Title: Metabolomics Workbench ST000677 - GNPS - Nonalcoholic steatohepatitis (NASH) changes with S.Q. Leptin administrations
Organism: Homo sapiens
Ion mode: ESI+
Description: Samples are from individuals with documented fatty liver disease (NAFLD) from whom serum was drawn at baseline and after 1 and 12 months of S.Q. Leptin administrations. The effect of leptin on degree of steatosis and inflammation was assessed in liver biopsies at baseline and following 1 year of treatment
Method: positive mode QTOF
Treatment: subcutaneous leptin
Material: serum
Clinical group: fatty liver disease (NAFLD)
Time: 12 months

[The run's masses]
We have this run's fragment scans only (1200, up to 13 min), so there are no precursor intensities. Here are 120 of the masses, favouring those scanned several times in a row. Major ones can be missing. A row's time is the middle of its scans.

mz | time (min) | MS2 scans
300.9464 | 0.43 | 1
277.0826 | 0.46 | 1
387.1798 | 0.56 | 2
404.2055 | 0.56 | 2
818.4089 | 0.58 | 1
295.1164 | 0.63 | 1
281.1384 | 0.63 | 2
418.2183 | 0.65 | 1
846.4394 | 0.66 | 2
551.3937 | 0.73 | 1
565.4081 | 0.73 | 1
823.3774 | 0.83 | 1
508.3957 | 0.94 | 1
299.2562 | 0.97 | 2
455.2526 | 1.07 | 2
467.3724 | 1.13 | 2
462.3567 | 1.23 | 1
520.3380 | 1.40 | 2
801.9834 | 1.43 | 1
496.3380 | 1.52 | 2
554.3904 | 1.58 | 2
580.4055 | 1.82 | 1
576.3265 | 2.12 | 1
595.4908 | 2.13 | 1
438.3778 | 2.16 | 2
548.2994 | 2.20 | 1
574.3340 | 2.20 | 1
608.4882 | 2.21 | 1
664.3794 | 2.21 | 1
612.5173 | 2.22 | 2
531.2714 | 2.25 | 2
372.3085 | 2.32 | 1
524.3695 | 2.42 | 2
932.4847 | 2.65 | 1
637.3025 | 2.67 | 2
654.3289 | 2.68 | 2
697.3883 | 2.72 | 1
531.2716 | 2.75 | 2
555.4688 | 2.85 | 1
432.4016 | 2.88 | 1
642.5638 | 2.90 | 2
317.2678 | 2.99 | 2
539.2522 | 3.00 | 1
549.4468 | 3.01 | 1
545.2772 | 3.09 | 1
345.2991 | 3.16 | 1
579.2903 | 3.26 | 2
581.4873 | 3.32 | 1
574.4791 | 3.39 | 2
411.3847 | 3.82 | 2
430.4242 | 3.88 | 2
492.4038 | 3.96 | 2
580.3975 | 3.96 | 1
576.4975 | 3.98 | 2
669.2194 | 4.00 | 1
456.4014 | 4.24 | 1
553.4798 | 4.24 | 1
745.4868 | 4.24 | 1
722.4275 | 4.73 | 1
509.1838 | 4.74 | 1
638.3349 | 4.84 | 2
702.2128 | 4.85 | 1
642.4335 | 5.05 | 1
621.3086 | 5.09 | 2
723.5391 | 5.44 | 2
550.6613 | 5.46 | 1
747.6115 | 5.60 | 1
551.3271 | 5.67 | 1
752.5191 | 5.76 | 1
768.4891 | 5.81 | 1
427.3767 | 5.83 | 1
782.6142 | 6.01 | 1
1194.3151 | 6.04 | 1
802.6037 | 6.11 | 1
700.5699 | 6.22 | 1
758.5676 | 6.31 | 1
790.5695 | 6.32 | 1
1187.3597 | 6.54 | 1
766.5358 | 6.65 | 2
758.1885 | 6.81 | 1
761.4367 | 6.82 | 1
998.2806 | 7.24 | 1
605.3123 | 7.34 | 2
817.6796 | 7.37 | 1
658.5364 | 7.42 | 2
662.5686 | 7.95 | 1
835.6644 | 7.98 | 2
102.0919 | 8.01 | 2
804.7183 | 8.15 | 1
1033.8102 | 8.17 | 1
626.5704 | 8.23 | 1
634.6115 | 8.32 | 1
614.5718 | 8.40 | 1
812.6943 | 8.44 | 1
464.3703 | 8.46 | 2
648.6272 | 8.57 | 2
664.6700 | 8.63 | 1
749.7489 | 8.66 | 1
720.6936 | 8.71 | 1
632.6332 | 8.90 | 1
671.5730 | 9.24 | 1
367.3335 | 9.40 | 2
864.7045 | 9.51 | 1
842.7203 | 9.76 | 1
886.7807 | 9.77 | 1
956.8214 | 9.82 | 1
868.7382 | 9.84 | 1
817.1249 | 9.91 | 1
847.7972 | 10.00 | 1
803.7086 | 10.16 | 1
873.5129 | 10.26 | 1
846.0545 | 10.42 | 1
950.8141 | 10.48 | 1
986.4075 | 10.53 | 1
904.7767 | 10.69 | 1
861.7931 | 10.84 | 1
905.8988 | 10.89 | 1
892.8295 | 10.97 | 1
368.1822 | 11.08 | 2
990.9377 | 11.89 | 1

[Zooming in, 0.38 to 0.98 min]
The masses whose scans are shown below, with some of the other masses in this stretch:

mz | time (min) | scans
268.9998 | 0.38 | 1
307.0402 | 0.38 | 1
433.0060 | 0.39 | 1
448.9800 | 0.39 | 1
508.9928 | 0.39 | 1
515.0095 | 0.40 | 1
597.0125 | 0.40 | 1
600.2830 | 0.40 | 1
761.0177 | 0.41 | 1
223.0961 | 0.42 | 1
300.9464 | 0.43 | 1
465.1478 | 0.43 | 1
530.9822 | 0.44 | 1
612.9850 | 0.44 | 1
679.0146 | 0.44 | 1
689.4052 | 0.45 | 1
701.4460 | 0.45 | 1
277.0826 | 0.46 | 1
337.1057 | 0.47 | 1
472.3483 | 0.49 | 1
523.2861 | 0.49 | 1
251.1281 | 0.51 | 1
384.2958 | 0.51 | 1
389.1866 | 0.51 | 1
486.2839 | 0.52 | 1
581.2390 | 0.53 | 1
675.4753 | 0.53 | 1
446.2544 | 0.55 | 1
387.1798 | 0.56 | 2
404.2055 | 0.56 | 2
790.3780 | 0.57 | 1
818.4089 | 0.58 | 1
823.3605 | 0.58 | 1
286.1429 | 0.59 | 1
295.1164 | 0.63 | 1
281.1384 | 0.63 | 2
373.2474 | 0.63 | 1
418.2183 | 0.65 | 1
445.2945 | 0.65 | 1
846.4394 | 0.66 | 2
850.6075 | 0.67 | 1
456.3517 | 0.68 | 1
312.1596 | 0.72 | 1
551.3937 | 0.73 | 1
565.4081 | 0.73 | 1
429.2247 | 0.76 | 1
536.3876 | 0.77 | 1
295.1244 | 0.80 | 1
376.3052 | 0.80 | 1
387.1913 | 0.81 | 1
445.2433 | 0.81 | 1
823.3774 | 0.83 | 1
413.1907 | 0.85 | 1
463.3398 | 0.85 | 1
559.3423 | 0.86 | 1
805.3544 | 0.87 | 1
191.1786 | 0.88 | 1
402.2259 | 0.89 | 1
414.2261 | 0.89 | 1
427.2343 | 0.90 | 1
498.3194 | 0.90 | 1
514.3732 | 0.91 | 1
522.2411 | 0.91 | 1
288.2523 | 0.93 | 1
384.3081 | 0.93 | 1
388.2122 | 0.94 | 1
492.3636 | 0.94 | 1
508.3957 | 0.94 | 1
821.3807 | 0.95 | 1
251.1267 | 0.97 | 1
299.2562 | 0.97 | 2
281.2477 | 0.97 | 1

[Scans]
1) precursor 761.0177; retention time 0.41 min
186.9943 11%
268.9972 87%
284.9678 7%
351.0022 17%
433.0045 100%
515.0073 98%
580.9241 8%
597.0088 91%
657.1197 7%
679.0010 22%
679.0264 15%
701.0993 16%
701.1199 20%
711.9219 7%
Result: Likely salt cluster ion: C18H27O18Na10+. Confidence 0.86.

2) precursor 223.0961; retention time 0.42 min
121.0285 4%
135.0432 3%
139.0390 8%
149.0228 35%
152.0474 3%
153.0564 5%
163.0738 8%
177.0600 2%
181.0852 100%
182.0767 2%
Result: Neutral losses: C2H2O to 181.0852. Tentative formulas, best first: C12H15O4+, score 0.88. Top candidate: [M+H]+ of C12H14O4. If C12H15O4+: assigned product ions: 181.0852 C10H13O3+, 149.0228 C8H5O3+, 139.0390 C7H7O3+, 121.0285 C7H5O2+.

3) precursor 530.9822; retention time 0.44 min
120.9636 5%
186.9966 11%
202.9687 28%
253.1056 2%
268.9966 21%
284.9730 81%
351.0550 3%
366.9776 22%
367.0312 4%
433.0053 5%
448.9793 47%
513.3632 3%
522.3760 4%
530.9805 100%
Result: Reads as inorganic or metal-containing ion. Confidence 0.80.

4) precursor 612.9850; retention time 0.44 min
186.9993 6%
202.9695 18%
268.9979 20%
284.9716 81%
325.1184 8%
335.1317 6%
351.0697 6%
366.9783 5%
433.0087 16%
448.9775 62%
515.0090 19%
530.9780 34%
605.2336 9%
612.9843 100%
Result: Reads as inorganic or metal-containing ion. Confidence 0.80.

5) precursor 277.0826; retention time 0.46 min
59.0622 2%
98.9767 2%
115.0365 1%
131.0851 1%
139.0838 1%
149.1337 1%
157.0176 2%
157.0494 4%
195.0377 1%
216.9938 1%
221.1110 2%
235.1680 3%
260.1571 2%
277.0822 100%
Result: Low-mass fragments fit 131.0851 C10H11+.

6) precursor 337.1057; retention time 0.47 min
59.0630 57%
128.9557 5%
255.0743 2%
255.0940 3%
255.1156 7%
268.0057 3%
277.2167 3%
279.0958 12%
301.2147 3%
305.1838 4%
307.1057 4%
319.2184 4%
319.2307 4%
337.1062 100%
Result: Best ion formula, uncertain: C18H18NaO5+. Another ion of the same compound would help confirm this.

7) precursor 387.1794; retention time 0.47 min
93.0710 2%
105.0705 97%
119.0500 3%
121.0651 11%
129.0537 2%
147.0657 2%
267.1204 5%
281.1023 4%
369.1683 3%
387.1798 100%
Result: Likely formula C22H26O6 ([M+H]+, ion C22H27O6+). Confidence 0.90.
Possible structures for C22H26O6 [M+H]+ (probability): 51% Cc1ccc(C2OC3COC(c4ccc(C)cc4)OC3C(C(O)CO)O2)cc1 | 5% Cc1ccc(C2OCC(C3OC(c4ccc(C)cc4)OC3C(O)CO)O2)cc1 | 4% Cc1ccc(C2OCC(C(O)C(O)C3COC(c4ccc(C)cc4)O3)O2)cc1 | 40% none of these
Assigned peaks: 105.0705 = C8H9+ | 121.0651 = C8H9O+ | 267.1204 = C14H19O5+ loss of C8H8O | 281.1023 = C14H17O6+ loss of C8H10 | 387.1798 = precursor

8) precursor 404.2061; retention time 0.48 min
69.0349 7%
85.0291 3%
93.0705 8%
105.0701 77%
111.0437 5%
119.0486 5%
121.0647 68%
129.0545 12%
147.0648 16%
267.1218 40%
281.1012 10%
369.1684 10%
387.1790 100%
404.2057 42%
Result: Appears at about the same time as scan 7, and the two masses fit one molecule, C22H26O6, as [M+H]+ there and [M+NH4]+ here. That would make the ion C22H30NO6+.
Possible structures for C22H26O6 [M+NH4]+ (probability): 47% Cc1ccc(C2OC3COC(c4ccc(C)cc4)OC3C(C(O)CO)O2)cc1 | 6% Cc1cccc(C2OC3COC(c4cccc(C)c4)OC3C(C(O)CO)O2)c1 | 5% Cc1ccccc1C1OC2COC(c3ccccc3C)OC2C(C(O)CO)O1 | 4% Cc1ccc(C2OCC(C3OC(c4ccc(C)cc4)OC3C(O)CO)O2)cc1 | 38% none of these
Assigned peaks: 93.0705 = C7H9+ | 105.0701 = C8H9+ | 111.0437 = C6H7O2+ | 119.0486 = C8H7O+ | 121.0647 = C8H9O+ | 129.0545 = C6H9O3+ | 147.0648 = C6H11O4+ | 267.1218 = C14H19O5+ loss of C8H11NO | 281.1012 = C14H17O6+ loss of C8H13N | 369.1684 = C22H25O5+ loss of H2O + NH3 | 387.1790 = C22H27O6+ loss of NH3 | 404.2057 = precursor

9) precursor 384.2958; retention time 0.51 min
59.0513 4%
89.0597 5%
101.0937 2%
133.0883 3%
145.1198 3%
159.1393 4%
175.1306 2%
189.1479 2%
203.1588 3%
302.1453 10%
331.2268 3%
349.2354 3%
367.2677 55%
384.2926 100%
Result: Neutral losses: NH3 to 367.2677. Low-mass fragments fit 89.0597 C4H9O2+.

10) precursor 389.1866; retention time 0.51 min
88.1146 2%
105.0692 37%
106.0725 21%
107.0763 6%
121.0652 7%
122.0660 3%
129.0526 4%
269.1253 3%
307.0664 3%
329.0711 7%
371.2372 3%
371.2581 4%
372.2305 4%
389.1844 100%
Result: Best ion formula, uncertain: C22H27O6+. What was isolated is the M+2 isotope of that ion. Confidence 0.70.

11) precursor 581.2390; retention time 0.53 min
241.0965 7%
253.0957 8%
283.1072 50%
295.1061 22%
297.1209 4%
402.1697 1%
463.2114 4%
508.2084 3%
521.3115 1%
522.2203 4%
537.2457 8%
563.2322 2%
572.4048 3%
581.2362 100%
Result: Best ion formula, uncertain: C33H33N4O6+. Confidence 0.56.
Assigned peaks: 241.0965 = C14H13N2O2+ | 253.0957 = C15H13N2O2+ | 283.1072 = C16H15N2O3+ | 295.1061 = C17H15N2O3+ | 297.1209 = C17H17N2O3+ | 508.2084 = C32H30NO5+ loss of CH3N3O | 537.2457 = C32H33N4O4+ loss of CO2 | 581.2362 = precursor

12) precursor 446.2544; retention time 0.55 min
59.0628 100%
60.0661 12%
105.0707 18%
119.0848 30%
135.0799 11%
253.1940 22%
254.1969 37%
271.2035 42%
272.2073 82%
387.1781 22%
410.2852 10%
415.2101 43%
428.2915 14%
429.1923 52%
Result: Neutral losses: CH5N to 415.2101. Low-mass fragments fit 119.0848 C9H11+, 105.0707 C8H9+.

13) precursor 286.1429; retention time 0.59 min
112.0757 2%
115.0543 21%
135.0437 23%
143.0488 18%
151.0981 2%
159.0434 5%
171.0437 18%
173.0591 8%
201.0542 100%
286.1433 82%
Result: C17H19NO3, seen as [M+H]+. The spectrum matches Piperine, O=C(C=CC=Cc1ccc2c(c1)OCO2)N1CCCCC1 (MSI level 2). Regioisomers cannot be ruled out by MS2.
Assigned peaks: 112.0757 = C6H10NO+ (*C(=O)N1CCCCC1) | 115.0543 = C9H7+ loss of C8H13NO3 | 135.0437 = C8H7O2+ loss of C9H13NO | 143.0488 = C10H7O+ loss of C7H13NO2 | 159.0434 = C10H7O2+ loss of C7H13NO | 171.0437 = C11H7O2+ loss of C6H13NO | 173.0591 = C11H9O2+ (*C=CC=Cc1ccc2c(c1)OCO2) | 201.0542 = C12H9O3+ (*C(=O)C=CC=Cc1ccc2c(c1)OCO2) | 286.1433 = precursor

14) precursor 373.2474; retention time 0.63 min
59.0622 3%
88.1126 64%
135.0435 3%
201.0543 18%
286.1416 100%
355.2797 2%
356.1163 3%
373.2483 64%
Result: Tentative formulas, best first: C22H33N2O3+, score 0.75. Top candidate: [M+H]+ of C22H32N2O3. If C22H33N2O3+: fragments: 286.1416 C17H20NO3+, 201.0543 C12H9O3+, 88.1126 C5H14N+.

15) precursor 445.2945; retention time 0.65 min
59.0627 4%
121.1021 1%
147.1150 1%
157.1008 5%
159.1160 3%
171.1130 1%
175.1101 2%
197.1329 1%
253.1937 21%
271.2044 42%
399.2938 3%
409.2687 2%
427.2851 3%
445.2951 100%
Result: Likely formula C27H40O5 ([M+H]+, ion C27H41O5+). Confidence 0.94. Likely class: Steroids and steroid derivatives.
Assigned peaks: 157.1008 = C12H13+ | 159.1160 = C12H15+ | 253.1937 = C19H25+ loss of C8H16O5 | 271.2044 = C19H27O+ loss of C8H14O4 | 427.2851 = C27H39O4+ loss of H2O | 445.2951 = precursor

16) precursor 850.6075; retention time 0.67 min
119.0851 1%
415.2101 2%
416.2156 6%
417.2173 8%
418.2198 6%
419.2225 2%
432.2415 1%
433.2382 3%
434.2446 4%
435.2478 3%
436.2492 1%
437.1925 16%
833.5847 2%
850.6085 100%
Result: Neutral losses: NH3 to 833.5847. Low-mass fragments fit 119.0851 C9H11+.

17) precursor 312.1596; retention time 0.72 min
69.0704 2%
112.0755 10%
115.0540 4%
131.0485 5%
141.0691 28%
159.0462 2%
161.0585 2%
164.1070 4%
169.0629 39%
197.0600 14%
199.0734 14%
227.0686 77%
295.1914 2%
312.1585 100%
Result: Likely Piperettine, O=C(C=CC=CC=Cc1ccc2c(c1)OCO2)N1CCCCC1 (C19H21NO3, [M+H]+). Confidence 0.71.
Possible structures for C19H21NO3 [M+H]+ (probability): 71% Piperettine, O=C(C=CC=CC=Cc1ccc2c(c1)OCO2)N1CCCCC1 | 29% none of these
Assigned peaks: 112.0755 = C6H10NO+ (*C(=O)N1CCCCC1) | 115.0540 = C9H7+ loss of C10H15NO3 | 131.0485 = C9H7O+ loss of C10H15NO2 | 141.0691 = C11H9+ loss of C8H13NO3 | 164.1070 = C10H14NO+ (*C=CC=CC(=O)N1CCCCC1) | 197.0600 = C13H9O2+ loss of C6H13NO | 227.0686 = C14H11O3+ (*C(=O)C=CC=CC=Cc1ccc2c(c1)OCO2) | 312.1585 = precursor

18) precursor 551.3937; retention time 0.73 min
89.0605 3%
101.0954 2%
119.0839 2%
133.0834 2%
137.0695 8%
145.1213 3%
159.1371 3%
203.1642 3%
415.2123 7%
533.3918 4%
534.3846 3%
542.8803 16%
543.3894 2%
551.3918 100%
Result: Low-mass fragments fit 89.0605 C4H9O2+. Possible markers: 89.0605 (polyethylene glycol unit).

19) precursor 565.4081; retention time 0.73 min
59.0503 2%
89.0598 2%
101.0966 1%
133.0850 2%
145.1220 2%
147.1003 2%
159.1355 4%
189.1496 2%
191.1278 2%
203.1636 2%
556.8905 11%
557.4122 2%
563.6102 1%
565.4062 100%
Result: Low-mass fragments fit 101.0966 C6H13O+, 89.0598 C4H9O2+. Possible markers: 89.0598 (polyethylene glycol unit).

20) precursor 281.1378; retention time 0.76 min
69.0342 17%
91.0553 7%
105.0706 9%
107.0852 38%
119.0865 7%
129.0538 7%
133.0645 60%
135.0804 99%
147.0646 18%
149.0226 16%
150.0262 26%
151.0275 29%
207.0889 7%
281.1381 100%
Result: Ion formula C15H21O5+; adduct and structure open. Confidence 0.99.
Assigned peaks: 69.0342 = C4H5O+ | 105.0706 = C8H9+ loss of C7H12O5 | 107.0852 = C8H11+ loss of C7H10O5 | 129.0538 = C6H9O3+ loss of C9H12O2 | 133.0645 = C9H9O+ loss of C6H12O4 | 135.0804 = C9H11O+ loss of C6H10O4 | 147.0646 = C6H11O4+ loss of C9H10O | 149.0226 = C8H5O3+ loss of C7H16O2 | 281.1381 = precursor

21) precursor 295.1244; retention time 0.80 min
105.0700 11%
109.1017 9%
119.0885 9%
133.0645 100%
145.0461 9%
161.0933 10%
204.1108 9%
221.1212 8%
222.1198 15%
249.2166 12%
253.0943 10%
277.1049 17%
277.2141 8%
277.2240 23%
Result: Low-mass fragments fit 105.0700 C8H9+.

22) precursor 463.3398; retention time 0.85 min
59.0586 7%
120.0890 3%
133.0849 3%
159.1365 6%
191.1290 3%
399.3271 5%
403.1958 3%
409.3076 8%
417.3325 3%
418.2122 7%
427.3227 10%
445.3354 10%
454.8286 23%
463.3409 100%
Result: Best ion formula, uncertain: C28H47O5+.

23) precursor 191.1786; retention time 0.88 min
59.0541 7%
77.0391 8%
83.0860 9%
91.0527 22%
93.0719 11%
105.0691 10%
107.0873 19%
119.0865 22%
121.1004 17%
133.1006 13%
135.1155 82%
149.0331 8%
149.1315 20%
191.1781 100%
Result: Ion formula C14H23+; adduct and structure open. This scan alone may not settle the call. Confidence 0.97.
Assigned peaks: 77.0391 = C6H5+ loss of C8H18 | 83.0860 = C6H11+ loss of C8H12 | 105.0691 = C8H9+ loss of C6H14 | 121.1004 = C9H13+ loss of C5H10 | 133.1006 = C10H13+ loss of C4H10 | 135.1155 = C10H15+ loss of C4H8 | 149.1315 = C11H17+ loss of C3H6 | 191.1781 = precursor

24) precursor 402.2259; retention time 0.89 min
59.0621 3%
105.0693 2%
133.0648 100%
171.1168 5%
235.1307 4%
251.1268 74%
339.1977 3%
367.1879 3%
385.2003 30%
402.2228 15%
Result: Best ion formula, uncertain: C23H32NO5+. Confidence 0.67.
Assigned peaks: 133.0648 = C9H9O+ | 171.1168 = C13H15+ | 251.1268 = C14H19O4+ loss of C9H13NO | 385.2003 = C23H29O5+ loss of NH3 | 402.2228 = precursor

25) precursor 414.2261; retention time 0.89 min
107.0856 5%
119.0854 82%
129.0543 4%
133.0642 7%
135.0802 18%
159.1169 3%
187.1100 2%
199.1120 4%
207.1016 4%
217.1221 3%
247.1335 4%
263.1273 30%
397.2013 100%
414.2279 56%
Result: Ion formula C24H32NO5+; adduct and structure open. Confidence 0.99.
Assigned peaks: 107.0856 = C8H11+ | 119.0854 = C9H11+ | 133.0642 = C9H9O+ | 135.0802 = C9H11O+ | 207.1016 = C12H15O3+ | 247.1335 = C15H19O3+ loss of C9H13NO2 | 263.1273 = C15H19O4+ loss of C9H13NO | 397.2013 = C24H29O5+ loss of NH3 | 414.2279 = precursor

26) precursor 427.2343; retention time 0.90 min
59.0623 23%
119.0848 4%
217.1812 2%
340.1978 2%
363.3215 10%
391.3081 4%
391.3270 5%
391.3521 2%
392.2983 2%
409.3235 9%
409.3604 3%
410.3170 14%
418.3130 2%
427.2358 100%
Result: Low-mass fragments fit 119.0848 C9H11+.

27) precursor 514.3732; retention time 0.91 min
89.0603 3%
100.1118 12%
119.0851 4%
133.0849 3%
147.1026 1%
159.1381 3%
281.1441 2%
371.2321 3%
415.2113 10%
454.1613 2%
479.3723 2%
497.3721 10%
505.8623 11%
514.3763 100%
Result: Low-mass fragments fit 159.1381 C9H19O2+, 119.0851 C9H11+, 100.1118 C6H14N+, 89.0603 C4H9O2+. Possible markers: 89.0603 (polyethylene glycol unit).

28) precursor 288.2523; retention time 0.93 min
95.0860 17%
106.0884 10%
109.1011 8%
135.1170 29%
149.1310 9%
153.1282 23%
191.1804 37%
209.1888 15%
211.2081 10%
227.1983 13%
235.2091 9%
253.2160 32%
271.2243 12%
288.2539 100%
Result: Ion formula C16H34NO3+; adduct and structure open.

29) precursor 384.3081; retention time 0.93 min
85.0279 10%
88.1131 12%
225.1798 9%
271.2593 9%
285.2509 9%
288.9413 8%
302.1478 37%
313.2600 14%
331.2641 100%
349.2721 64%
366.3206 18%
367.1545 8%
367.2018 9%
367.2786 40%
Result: Neutral losses: H2O + NH3 to 349.2721. Low-mass fragments fit 85.0279 C4H5O2+.

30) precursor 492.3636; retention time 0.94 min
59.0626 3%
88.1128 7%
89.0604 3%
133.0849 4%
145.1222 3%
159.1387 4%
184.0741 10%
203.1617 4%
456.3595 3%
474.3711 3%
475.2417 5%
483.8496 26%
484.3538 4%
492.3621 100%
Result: Low-mass fragments fit 159.1387 C9H19O2+, 89.0604 C4H9O2+, 88.1128 C5H14N+.

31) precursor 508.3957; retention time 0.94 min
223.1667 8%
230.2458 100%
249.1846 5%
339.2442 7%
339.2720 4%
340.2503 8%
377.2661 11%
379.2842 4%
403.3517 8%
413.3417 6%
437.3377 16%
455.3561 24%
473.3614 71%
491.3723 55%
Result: Ion formula C30H54NO5+; adduct and structure open. Confidence 0.99.
Assigned peaks: 230.2458 = C14H32NO+ | 249.1846 = C16H25O2+ | 377.2661 = C23H37O4+ loss of C7H17NO | 379.2842 = C23H39O4+ loss of C7H15NO | 413.3417 = C28H45O2+ | 437.3377 = C30H45O2+ | 473.3614 = C30H49O4+ loss of H2O + NH3 | 491.3723 = C30H51O5+ loss of NH3

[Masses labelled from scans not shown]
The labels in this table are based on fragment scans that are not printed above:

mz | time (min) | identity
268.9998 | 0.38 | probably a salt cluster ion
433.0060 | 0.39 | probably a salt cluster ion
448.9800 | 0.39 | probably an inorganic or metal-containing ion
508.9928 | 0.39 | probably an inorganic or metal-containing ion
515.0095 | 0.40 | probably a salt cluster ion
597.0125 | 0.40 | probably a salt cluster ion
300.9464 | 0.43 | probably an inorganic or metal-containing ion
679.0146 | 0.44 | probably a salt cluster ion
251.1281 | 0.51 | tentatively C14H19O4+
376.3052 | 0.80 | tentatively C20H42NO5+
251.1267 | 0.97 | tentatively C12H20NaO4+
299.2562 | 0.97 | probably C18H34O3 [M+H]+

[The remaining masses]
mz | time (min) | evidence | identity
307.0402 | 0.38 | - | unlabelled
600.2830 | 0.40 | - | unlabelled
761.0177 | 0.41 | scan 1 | probably a salt cluster ion
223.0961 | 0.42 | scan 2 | unlabelled
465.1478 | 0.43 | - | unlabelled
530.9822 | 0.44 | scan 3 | probably an inorganic or metal-containing ion
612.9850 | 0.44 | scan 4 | probably an inorganic or metal-containing ion
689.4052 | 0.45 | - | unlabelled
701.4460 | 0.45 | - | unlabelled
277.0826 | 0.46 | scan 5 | unlabelled
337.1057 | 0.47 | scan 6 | tentatively C18H18NaO5+
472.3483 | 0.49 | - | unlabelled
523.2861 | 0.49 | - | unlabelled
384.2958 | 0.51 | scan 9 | unlabelled
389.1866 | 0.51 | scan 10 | perhaps an isotope peak of C22H27O6+
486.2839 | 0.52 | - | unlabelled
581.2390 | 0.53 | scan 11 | tentatively C33H33N4O6+
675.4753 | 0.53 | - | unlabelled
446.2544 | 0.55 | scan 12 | unlabelled
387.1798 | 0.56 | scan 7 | probably C22H26O6 [M+H]+
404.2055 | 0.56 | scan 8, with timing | probably [M+NH4]+ of the molecule that gives 387.1798 (C22H26O6)
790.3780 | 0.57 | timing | probably [2M+NH4]+ of the molecule that gives 387.1798 (C22H26O6)
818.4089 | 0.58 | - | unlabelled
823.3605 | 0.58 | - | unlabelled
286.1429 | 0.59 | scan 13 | putatively Piperine, C17H19NO3 [M+H]+
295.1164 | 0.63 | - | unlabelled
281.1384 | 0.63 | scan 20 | C15H21O5+
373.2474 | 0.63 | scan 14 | unlabelled
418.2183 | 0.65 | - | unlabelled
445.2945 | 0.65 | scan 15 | probably C27H40O5 [M+H]+
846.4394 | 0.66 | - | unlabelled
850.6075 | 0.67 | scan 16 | unlabelled
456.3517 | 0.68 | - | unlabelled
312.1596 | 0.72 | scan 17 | likely Piperettine, C19H21NO3 [M+H]+
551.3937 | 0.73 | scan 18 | unlabelled
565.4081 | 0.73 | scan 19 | unlabelled
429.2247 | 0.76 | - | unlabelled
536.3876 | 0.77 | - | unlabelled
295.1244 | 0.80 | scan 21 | unlabelled
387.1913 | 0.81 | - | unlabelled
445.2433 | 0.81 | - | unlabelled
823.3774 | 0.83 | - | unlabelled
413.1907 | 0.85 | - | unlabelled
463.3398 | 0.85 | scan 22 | tentatively C28H47O5+
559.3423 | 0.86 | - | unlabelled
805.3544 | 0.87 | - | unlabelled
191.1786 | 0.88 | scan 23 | probably C14H23+
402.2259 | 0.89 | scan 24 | tentatively C23H32NO5+
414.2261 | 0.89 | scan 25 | C24H32NO5+
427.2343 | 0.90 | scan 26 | unlabelled
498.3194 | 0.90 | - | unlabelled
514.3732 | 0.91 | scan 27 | unlabelled
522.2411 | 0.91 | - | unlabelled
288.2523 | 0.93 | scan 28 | probably C16H34NO3+
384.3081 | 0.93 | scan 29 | unlabelled
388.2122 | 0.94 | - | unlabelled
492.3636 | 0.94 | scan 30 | unlabelled
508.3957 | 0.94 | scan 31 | C30H54NO5+
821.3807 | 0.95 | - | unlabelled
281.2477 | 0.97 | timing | probably [M+H-H2O]+ of the molecule that gives 299.2562 (C18H34O3)

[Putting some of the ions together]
- At 0.56 min, 3 masses probably come from one molecule, C22H26O6: 387.1798 [M+H]+, 404.2055 [M+NH4]+ and 790.3780 [2M+NH4]+.
- At 0.97 min, 2 masses probably come from one molecule, C18H34O3: 299.2562 [M+H]+ and 281.2477 [M+H-H2O]+.